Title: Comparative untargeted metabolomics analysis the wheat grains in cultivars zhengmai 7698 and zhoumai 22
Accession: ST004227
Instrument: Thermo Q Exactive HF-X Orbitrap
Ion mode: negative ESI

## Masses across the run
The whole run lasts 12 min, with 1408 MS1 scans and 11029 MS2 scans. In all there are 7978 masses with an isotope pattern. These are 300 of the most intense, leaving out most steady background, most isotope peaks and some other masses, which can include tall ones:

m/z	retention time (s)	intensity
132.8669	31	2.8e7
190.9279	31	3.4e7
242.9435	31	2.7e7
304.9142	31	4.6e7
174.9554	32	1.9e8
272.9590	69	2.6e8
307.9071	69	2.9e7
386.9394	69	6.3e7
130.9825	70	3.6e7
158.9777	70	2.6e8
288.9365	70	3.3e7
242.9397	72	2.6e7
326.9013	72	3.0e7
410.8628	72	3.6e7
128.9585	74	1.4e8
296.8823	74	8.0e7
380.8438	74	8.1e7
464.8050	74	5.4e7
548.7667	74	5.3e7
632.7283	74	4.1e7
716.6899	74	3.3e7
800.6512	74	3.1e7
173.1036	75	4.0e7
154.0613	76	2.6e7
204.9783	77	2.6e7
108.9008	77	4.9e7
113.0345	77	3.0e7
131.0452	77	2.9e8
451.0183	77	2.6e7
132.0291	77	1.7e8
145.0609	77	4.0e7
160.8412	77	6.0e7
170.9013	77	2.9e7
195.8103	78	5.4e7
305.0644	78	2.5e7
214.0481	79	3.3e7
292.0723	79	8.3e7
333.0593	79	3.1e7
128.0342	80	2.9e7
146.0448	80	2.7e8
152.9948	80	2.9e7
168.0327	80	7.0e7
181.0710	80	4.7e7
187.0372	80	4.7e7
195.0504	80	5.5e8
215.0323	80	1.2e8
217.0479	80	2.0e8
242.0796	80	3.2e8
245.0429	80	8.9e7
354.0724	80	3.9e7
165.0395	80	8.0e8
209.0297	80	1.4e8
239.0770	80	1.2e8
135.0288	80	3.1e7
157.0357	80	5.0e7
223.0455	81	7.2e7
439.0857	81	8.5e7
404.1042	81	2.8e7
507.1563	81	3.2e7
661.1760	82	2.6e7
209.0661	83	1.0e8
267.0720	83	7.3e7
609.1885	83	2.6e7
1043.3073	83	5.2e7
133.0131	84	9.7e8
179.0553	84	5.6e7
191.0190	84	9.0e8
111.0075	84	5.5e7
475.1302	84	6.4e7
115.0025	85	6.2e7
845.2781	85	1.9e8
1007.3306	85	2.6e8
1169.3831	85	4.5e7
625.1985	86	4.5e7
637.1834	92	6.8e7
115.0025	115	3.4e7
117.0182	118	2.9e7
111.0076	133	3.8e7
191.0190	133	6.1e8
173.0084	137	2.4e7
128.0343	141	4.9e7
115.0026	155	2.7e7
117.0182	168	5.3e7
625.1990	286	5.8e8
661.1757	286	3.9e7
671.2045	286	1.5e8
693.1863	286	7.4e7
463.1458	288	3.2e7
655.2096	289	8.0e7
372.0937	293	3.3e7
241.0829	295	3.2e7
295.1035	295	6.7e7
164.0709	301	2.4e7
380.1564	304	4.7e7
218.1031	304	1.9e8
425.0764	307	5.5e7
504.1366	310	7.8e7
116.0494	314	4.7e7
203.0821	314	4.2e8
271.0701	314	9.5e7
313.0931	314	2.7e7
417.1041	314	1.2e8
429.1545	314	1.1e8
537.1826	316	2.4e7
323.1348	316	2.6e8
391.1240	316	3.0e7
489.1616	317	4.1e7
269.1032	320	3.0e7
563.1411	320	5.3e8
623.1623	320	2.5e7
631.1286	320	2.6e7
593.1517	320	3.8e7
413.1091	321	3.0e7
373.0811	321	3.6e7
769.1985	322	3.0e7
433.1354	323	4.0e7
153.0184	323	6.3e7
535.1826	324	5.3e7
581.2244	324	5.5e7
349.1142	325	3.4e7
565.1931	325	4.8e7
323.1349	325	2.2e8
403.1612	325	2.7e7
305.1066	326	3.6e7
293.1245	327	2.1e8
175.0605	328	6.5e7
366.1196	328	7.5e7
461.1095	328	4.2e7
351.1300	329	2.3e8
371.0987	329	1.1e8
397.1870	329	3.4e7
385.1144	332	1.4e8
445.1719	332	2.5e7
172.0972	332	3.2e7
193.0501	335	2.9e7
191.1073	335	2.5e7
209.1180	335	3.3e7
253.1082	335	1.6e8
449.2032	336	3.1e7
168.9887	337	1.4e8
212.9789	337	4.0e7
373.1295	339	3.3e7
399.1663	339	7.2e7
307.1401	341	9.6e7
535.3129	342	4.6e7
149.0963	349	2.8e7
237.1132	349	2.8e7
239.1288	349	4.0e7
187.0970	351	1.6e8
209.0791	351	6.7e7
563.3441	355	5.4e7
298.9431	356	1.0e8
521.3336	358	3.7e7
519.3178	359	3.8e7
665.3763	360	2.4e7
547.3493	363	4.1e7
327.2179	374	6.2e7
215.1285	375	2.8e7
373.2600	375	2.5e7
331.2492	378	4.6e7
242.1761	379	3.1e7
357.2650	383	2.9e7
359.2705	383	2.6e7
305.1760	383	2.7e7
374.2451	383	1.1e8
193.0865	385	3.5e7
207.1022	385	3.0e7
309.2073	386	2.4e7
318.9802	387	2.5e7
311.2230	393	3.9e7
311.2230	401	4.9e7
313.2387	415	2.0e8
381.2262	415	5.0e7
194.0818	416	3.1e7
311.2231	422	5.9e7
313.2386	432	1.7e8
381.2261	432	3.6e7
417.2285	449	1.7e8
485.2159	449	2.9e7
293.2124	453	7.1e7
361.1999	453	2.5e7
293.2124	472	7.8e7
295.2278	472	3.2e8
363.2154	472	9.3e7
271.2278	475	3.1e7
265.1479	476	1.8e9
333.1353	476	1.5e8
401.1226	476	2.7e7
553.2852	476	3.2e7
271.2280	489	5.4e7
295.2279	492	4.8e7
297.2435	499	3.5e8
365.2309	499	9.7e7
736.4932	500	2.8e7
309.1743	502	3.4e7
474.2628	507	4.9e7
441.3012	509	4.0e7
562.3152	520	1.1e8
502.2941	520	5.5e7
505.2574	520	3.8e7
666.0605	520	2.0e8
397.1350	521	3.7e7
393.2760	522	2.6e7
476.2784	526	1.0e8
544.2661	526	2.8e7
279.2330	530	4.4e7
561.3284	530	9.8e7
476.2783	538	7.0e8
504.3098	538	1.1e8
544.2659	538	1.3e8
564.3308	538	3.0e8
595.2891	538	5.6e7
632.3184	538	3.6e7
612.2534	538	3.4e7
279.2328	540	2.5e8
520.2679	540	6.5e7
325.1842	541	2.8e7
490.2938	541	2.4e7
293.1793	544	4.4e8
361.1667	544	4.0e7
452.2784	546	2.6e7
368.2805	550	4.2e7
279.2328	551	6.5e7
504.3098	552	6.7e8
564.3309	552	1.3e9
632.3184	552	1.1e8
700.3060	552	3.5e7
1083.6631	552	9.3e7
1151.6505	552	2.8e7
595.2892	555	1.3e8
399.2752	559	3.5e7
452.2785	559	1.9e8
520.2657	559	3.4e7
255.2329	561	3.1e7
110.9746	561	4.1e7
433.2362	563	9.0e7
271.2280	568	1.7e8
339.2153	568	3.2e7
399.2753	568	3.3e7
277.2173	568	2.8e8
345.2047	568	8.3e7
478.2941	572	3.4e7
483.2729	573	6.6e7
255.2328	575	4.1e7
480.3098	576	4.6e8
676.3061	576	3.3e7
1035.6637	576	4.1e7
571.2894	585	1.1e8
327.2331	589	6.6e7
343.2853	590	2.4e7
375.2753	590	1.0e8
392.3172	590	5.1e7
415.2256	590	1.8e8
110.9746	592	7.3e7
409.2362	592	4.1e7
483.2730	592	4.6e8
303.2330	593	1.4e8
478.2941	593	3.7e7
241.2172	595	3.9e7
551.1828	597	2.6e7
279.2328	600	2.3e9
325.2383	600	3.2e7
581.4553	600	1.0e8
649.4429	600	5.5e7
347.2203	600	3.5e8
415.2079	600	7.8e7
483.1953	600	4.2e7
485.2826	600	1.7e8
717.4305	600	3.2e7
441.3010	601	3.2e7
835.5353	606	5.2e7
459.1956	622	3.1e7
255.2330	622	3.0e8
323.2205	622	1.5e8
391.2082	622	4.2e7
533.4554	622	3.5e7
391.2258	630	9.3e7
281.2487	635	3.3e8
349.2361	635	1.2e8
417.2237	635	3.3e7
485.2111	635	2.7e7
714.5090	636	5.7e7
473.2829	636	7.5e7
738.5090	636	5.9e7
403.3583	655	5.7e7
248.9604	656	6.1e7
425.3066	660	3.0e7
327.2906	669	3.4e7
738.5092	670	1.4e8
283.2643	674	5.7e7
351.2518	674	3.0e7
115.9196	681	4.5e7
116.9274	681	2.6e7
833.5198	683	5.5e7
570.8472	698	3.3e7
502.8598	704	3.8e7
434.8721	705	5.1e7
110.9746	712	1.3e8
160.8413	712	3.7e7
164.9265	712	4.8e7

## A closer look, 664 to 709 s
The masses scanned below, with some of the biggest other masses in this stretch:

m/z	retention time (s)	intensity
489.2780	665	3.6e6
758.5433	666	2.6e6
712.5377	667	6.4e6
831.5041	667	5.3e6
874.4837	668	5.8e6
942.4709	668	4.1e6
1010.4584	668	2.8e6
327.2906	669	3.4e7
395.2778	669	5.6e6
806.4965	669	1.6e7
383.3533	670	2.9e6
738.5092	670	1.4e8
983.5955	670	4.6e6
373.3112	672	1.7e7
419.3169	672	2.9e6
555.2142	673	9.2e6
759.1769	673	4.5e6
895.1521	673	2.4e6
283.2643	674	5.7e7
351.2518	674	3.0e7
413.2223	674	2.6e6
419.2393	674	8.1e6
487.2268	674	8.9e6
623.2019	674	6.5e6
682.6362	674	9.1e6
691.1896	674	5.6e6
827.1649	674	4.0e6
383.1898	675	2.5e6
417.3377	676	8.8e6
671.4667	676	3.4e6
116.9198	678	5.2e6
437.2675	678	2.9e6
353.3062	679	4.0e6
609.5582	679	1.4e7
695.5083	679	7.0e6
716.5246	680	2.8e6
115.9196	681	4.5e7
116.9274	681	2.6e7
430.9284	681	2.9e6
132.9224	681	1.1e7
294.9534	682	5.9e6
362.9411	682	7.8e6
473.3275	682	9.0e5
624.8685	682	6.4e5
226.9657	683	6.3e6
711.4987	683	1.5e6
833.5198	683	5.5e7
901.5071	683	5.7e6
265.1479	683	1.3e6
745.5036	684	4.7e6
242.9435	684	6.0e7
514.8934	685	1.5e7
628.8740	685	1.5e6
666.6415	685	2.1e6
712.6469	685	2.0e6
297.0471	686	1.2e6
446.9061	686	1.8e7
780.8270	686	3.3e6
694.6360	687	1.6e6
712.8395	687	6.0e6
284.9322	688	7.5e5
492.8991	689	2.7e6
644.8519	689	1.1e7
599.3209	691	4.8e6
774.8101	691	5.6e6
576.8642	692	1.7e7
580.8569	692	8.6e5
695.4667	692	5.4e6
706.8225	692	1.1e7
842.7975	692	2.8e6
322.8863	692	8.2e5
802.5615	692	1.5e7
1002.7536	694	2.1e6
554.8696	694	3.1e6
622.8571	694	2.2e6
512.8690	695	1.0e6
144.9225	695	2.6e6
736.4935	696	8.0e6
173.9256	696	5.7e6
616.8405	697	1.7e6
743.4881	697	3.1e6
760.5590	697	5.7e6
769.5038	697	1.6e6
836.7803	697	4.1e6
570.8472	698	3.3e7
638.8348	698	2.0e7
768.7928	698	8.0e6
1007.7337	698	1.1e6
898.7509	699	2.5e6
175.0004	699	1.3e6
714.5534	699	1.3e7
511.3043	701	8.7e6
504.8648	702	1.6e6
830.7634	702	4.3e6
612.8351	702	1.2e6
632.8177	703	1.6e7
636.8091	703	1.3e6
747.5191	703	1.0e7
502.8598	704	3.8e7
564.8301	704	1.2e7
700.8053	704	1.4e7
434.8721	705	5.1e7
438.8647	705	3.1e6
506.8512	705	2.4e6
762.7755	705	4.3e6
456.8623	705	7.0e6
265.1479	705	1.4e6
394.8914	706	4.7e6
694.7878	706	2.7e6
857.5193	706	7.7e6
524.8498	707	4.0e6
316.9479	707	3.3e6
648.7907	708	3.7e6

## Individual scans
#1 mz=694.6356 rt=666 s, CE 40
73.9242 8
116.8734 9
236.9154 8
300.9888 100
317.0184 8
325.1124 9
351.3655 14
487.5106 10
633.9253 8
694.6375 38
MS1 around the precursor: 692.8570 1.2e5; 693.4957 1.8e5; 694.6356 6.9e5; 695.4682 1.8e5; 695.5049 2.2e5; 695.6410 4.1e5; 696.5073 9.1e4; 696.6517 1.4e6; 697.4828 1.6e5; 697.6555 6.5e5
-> Tentative composition C43H84NO5-. A better scan would help confirm this. Some main peaks are unassigned, so the spectrum may be mixed.

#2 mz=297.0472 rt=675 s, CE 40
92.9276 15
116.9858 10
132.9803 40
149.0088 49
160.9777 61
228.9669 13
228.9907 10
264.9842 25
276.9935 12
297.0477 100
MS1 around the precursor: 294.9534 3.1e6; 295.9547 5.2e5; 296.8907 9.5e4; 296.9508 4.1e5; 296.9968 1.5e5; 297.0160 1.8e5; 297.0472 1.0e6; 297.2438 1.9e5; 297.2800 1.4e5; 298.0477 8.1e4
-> Likely inorganic or metal-containing ion. A better scan would help confirm this. The spectrum may be mixed.

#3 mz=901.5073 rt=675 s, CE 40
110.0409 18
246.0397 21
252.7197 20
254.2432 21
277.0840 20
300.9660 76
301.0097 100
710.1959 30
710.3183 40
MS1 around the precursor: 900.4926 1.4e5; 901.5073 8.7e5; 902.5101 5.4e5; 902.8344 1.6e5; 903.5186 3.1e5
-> Tentative composition C46H78O15P-. Another ion of the same compound would help confirm this.

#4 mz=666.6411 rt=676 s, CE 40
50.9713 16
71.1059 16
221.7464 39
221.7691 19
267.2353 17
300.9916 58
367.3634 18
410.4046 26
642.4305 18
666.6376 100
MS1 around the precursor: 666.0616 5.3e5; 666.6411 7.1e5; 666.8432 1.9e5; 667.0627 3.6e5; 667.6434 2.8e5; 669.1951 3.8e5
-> Tentative composition C42H84NO4-. Some main peaks are unassigned, so the spectrum may be mixed. The spectrum may be mixed.

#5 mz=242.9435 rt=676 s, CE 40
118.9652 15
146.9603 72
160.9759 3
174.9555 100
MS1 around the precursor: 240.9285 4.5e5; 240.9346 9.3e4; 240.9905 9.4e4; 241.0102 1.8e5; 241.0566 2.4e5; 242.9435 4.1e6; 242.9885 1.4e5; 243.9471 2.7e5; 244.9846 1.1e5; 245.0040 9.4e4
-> Likely inorganic or metal-containing ion. A better scan would help confirm this.

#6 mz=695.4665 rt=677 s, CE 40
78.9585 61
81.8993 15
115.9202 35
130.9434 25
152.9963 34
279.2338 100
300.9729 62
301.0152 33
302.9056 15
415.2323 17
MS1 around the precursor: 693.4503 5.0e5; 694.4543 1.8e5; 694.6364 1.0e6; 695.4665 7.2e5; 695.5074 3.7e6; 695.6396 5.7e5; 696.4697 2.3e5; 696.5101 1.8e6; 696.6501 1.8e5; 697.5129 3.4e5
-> The ion is C39H68O8P-. The spectrum may be mixed.

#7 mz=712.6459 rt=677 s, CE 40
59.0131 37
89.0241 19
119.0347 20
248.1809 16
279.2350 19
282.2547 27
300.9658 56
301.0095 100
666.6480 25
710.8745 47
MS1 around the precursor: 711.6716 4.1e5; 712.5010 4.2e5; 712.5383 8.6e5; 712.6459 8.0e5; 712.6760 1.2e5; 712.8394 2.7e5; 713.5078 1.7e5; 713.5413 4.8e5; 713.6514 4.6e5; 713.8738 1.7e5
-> Tentative composition C43H86NO6-. Some main peaks are unassigned, so the spectrum may be mixed. The spectrum may be mixed.

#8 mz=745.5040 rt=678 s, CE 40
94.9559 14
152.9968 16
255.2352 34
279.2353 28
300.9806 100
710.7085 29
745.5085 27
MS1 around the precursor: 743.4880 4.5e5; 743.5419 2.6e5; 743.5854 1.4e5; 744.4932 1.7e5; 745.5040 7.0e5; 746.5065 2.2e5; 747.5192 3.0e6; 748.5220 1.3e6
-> The ion is C40H74O10P-. A better scan would help confirm this. Some main peaks are unassigned, so the spectrum may be mixed.

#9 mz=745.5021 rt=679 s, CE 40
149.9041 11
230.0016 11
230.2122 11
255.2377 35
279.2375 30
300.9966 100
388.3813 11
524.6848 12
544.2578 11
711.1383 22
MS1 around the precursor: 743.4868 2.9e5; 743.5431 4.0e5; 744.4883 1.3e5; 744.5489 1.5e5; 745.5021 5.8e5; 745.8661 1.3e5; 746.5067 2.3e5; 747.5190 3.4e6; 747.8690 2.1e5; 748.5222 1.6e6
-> Tentative composition C40H74O10P-. Some main peaks are unassigned, so the spectrum may be mixed.

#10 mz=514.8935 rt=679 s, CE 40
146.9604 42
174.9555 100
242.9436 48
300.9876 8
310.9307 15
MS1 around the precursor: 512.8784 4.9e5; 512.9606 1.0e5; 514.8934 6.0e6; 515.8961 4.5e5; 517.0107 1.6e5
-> Likely inorganic or metal-containing ion. A better scan would help confirm this.

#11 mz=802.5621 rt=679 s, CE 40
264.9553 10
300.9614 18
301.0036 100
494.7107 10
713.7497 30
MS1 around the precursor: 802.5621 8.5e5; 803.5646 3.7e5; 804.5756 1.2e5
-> Tentative composition C43H81NO10P-.

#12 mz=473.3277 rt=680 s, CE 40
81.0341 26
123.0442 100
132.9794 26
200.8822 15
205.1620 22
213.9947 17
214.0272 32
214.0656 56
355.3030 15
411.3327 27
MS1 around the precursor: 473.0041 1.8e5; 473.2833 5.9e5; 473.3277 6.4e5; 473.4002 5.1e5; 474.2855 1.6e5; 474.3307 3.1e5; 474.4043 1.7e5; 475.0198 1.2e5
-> Tentative composition C29H45O5-. A better scan would help confirm this. The spectrum may be mixed.

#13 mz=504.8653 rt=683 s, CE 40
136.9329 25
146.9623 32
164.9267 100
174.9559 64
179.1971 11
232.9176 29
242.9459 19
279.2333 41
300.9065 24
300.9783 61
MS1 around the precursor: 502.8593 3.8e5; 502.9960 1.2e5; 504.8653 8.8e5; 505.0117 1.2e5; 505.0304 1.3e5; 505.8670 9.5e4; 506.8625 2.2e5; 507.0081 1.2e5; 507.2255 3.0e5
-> Likely inorganic or metal-containing ion.

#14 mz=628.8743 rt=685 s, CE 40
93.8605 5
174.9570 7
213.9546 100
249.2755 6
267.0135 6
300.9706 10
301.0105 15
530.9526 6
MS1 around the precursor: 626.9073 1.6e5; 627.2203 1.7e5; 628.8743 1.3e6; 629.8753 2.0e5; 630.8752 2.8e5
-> Likely inorganic or metal-containing ion.

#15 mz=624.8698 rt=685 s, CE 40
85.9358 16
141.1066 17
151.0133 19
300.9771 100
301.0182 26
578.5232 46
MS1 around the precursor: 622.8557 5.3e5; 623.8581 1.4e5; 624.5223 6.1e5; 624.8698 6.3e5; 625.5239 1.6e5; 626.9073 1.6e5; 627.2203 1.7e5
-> Likely inorganic or metal-containing ion. The spectrum may be mixed.

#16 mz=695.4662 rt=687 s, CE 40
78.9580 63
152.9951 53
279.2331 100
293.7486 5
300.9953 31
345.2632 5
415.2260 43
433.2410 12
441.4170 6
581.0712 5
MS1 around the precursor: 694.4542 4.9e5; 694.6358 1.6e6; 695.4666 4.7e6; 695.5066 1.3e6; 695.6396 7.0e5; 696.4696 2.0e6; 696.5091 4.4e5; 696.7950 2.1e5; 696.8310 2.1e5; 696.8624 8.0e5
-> The ion is C39H68O8P-.

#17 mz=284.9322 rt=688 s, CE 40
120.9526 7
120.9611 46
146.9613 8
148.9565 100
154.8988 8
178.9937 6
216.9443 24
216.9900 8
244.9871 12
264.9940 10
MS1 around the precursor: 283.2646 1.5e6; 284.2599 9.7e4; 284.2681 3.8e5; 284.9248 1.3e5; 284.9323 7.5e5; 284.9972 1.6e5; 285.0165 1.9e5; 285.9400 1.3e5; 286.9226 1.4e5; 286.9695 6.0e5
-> Likely inorganic or metal-containing ion. The spectrum may be mixed.

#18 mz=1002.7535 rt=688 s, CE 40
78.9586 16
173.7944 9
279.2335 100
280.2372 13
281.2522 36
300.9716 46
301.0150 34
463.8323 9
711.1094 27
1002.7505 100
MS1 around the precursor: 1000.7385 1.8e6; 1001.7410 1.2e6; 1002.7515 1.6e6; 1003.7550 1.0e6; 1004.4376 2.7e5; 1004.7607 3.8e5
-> Tentative composition C59H105NO9P-.

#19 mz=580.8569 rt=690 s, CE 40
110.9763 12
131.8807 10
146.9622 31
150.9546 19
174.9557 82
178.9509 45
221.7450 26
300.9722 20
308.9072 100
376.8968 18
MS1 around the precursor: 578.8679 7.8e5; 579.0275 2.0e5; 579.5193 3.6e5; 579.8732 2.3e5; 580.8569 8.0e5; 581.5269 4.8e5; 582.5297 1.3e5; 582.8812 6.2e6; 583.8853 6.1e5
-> Likely inorganic or metal-containing ion.

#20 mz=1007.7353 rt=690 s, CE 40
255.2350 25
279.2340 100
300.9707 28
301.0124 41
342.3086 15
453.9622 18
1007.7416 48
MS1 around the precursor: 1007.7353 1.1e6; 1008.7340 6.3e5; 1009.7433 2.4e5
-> C58H104O11P-; most likely C58H105O11P as [M-H]-. No structure assigned.

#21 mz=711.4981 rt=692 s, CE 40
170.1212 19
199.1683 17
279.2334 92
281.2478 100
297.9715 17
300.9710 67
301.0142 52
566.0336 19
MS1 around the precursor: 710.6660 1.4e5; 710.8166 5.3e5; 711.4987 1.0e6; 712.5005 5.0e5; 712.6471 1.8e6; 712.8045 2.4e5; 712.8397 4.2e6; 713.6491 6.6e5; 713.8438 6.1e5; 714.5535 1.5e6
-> Tentative composition C40H72O8P-.

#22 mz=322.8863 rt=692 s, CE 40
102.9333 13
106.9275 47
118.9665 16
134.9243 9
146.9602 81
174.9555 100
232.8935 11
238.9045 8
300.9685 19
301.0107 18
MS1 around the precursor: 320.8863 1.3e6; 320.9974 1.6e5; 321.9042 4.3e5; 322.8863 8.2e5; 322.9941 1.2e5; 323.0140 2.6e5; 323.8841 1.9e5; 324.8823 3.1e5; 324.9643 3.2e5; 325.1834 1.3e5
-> Likely inorganic or metal-containing ion.

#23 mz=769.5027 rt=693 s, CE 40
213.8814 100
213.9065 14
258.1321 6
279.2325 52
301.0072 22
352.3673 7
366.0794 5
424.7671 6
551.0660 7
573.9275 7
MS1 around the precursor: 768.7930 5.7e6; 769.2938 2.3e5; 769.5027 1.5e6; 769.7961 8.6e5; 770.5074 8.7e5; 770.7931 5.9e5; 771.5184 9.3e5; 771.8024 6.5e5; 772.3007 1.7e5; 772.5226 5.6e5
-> Tentative composition C42H74O10P-. Some main peaks are unassigned, so the spectrum may be mixed. The spectrum may be mixed.

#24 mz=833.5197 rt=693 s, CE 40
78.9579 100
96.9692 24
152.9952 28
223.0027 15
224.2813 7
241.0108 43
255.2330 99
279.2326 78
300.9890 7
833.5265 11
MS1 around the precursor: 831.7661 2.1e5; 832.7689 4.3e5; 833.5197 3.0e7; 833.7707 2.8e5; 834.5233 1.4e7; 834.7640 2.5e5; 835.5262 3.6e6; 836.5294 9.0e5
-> C43H78O13P-; most likely C43H79O13P as [M-H]-. No structure assigned. Likely class: Glycerophospholipids.
Peak assignments: m/z 78.9579 O3P- | m/z 96.9692 H2O4P- | m/z 152.9952 C3H6O5P- | m/z 241.0108 C6H10O8P-

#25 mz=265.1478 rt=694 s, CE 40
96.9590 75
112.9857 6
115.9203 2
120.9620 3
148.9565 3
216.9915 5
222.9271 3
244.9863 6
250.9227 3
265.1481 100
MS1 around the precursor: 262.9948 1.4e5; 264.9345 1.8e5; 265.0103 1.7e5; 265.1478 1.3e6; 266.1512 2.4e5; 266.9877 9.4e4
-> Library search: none. Candidate ion formulas, none certain: C12H25O4S-, score 0.15.

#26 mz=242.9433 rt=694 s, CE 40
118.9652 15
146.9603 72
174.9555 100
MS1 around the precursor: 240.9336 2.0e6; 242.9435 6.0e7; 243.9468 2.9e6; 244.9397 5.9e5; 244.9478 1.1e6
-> Likely inorganic or metal-containing ion. A better scan would help confirm this.

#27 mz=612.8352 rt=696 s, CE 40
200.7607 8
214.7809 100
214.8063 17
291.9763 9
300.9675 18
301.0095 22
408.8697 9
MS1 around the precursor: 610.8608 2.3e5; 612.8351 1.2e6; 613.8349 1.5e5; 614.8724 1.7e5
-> Likely inorganic or metal-containing ion.

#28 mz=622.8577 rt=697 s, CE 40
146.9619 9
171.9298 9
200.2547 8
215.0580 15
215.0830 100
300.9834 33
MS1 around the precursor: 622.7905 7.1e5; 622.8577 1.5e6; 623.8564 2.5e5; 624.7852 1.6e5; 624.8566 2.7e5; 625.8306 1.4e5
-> Likely inorganic or metal-containing ion. A better scan would help confirm this.

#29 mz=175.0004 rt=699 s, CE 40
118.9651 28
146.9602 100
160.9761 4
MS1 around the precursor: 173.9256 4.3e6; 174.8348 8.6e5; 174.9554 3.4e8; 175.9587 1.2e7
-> Likely inorganic or metal-containing ion. The spectrum may be mixed.

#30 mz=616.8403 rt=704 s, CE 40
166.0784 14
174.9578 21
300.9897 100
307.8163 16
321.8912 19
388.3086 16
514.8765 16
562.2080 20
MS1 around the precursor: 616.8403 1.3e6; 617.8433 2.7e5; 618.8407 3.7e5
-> Likely inorganic or metal-containing ion. A better scan would help confirm this.

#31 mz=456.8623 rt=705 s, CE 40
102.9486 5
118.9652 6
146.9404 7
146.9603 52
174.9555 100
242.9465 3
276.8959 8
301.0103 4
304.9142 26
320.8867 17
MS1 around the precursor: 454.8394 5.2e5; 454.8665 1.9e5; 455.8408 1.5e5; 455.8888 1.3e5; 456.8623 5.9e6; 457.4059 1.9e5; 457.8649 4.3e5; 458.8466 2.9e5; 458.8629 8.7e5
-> Likely inorganic or metal-containing ion.

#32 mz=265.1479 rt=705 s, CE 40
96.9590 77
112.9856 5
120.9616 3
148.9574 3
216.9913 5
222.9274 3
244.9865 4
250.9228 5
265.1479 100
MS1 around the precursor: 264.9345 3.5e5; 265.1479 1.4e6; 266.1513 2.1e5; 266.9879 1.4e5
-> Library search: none. Candidate ion formulas, none certain: C12H25O4S-, score 0.17.

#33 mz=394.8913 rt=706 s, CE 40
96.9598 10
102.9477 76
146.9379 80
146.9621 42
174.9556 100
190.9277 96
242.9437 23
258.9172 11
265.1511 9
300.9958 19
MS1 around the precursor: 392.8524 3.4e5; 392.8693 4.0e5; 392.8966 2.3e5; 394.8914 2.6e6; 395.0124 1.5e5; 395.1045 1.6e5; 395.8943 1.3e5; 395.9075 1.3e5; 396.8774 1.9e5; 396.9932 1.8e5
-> Likely inorganic or metal-containing ion.

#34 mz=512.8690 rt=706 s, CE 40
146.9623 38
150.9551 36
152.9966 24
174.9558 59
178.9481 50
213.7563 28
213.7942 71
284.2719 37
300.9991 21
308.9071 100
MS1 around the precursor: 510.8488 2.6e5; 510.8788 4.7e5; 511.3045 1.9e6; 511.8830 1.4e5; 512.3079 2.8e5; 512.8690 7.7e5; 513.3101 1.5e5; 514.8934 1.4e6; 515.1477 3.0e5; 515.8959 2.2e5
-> Likely inorganic or metal-containing ion.

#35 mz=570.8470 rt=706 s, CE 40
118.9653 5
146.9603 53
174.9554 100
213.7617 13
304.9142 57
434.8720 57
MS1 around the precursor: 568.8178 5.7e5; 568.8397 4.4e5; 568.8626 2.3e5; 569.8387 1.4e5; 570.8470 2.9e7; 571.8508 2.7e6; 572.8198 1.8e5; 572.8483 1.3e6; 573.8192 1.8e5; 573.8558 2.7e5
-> Likely inorganic or metal-containing ion.

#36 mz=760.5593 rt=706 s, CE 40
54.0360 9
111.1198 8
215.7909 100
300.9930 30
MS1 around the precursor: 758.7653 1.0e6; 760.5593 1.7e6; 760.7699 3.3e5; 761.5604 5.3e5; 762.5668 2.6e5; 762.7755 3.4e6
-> Tentative composition C41H78NO11-. A better scan would help confirm this. Some main peaks are unassigned, so the spectrum may be mixed.

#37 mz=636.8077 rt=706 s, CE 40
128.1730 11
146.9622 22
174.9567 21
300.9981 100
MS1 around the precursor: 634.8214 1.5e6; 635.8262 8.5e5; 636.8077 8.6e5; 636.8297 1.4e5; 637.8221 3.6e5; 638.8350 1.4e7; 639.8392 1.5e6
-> Likely inorganic or metal-containing ion. A better scan would help confirm this.

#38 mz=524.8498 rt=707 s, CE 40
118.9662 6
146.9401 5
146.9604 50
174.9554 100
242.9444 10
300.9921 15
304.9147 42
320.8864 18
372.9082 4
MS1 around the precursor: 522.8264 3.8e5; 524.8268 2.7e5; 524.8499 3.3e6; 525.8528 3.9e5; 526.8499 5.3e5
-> Likely inorganic or metal-containing ion.

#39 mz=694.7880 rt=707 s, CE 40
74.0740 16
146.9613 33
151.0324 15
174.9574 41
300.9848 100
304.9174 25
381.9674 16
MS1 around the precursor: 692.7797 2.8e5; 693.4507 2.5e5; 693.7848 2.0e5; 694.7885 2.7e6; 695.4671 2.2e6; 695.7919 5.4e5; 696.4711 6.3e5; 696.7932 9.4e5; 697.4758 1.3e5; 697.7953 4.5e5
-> Likely inorganic or metal-containing ion.

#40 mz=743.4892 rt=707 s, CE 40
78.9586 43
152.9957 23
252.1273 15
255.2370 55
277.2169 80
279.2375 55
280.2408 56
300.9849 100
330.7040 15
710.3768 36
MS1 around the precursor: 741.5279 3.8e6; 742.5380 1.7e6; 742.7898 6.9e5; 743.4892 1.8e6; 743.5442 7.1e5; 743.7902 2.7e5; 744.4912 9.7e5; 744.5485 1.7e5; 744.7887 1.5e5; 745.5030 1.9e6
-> Tentative composition C40H72O10P-. A better scan would help confirm this. Some main peaks are unassigned, so the spectrum may be mixed.

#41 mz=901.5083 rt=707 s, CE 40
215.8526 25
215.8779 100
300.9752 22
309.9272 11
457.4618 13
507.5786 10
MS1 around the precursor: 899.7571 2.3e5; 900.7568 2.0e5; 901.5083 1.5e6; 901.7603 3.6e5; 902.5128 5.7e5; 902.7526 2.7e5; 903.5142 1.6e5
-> This mass peaks at the same time as that of scan 24, and together they fit one molecule, C43H79O13P, as [M-H]- there and [M-H+HCOONa]- here. Going by this scan only: Tentative composition C46H78O15P-. Another ion of the same compound would help confirm this. Some main peaks are unassigned, so the spectrum may be mixed.

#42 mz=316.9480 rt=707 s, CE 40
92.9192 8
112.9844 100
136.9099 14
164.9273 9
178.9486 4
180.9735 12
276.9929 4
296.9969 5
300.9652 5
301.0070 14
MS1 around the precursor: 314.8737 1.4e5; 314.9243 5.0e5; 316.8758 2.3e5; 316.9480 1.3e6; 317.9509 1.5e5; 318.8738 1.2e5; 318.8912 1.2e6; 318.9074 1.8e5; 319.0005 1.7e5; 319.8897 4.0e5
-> Likely inorganic or metal-containing ion.

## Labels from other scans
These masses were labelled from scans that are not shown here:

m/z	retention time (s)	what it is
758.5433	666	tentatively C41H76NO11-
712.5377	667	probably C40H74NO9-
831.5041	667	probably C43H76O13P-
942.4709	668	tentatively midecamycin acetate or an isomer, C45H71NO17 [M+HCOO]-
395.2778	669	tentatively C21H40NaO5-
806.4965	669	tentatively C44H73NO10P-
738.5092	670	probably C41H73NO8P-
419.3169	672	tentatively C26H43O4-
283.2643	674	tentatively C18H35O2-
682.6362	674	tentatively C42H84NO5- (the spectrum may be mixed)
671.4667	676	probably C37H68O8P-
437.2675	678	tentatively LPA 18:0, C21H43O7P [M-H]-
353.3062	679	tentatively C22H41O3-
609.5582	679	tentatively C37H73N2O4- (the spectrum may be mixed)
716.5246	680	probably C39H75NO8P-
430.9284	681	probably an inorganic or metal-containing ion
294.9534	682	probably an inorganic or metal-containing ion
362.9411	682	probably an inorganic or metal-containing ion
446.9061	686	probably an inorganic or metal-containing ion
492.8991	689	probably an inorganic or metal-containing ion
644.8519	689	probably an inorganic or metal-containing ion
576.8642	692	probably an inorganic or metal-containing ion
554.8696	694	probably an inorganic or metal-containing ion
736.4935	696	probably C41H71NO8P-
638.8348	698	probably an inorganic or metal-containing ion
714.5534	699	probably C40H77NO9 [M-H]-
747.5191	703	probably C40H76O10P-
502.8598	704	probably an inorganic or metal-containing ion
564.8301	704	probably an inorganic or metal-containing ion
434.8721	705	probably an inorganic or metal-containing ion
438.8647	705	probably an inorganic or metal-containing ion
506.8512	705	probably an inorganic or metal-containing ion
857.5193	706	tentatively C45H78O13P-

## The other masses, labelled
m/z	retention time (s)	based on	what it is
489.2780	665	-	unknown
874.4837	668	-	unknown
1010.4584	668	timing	probably [M+HCOO+HCOONa]- of the molecule that gives 942.4709 (tentatively midecamycin acetate or an isomer)
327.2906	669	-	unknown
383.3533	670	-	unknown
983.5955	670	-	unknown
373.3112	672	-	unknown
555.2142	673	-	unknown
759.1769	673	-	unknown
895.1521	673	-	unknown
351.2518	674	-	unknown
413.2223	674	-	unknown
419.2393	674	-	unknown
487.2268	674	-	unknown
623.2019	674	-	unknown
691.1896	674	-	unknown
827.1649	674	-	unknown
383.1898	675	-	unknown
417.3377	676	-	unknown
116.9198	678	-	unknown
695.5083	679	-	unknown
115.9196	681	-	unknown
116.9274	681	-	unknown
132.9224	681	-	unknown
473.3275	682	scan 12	tentatively C29H45O5- (the spectrum may be mixed)
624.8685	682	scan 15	probably an inorganic or metal-containing ion
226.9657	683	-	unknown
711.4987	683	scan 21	tentatively C40H72O8P-
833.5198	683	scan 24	probably C43H79O13P [M-H]-
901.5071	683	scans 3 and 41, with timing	tentatively C46H78O15P-, though it may just be [M-H+HCOONa]- of the molecule that gives 833.5198 (C43H79O13P)
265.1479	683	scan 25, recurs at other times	unknown (perhaps background, or a peak's tail)
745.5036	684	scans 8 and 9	probably C40H74O10P- (the spectrum may be mixed)
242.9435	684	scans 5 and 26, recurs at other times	probably an inorganic or metal-containing ion (perhaps background, or a peak's tail)
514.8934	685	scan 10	probably an inorganic or metal-containing ion
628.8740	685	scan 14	probably an inorganic or metal-containing ion
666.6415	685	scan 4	tentatively C42H84NO4- (the spectrum may be mixed)
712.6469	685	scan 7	tentatively C43H86NO6- (the spectrum may be mixed)
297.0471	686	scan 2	probably an inorganic or metal-containing ion
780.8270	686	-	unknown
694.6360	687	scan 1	tentatively C43H84NO5- (the spectrum may be mixed)
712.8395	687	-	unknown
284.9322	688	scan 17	probably an inorganic or metal-containing ion
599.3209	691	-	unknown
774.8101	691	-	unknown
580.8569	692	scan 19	probably an inorganic or metal-containing ion
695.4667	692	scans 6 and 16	probably C39H68O8P- (the spectrum may be mixed)
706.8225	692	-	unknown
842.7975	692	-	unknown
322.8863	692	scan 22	probably an inorganic or metal-containing ion
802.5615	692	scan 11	tentatively C43H81NO10P-
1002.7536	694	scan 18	tentatively C59H105NO9P-
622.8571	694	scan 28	probably an inorganic or metal-containing ion
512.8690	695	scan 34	probably an inorganic or metal-containing ion
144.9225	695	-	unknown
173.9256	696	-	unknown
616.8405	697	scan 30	probably an inorganic or metal-containing ion
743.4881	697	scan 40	tentatively C40H72O10P- (the spectrum may be mixed)
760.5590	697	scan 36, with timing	probably [M+HCOO]- of the molecule that gives 714.5534 (C40H77NO9)
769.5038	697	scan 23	tentatively C42H74O10P- (the spectrum may be mixed)
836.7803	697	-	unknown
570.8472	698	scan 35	probably an inorganic or metal-containing ion
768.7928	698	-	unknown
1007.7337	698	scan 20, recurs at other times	probably C58H105O11P [M-H]- (perhaps background, or a peak's tail)
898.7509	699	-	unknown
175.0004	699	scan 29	probably an inorganic or metal-containing ion
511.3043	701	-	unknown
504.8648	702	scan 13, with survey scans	probably an isotope peak of 502.8598
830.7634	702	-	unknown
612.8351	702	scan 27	probably an inorganic or metal-containing ion
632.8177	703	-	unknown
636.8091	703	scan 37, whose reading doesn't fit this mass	unknown
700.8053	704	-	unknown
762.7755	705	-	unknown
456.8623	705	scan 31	probably an inorganic or metal-containing ion
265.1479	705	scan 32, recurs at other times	unknown (perhaps background, or a peak's tail)
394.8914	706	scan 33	probably an inorganic or metal-containing ion
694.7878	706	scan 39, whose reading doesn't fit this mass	unknown
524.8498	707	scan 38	probably an inorganic or metal-containing ion
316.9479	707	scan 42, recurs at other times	probably an inorganic or metal-containing ion (perhaps background, or a peak's tail)
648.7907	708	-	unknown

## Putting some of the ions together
- At 668 s, 2 masses probably come from one molecule, tentatively midecamycin acetate or an isomer (C45H71NO17): 942.4709 [M+HCOO]- and 1010.4584 [M+HCOO+HCOONa]-.
- At 699 s, 2 masses probably come from one molecule, C40H77NO9: 714.5534 [M-H]- and 760.5590 [M+HCOO]-.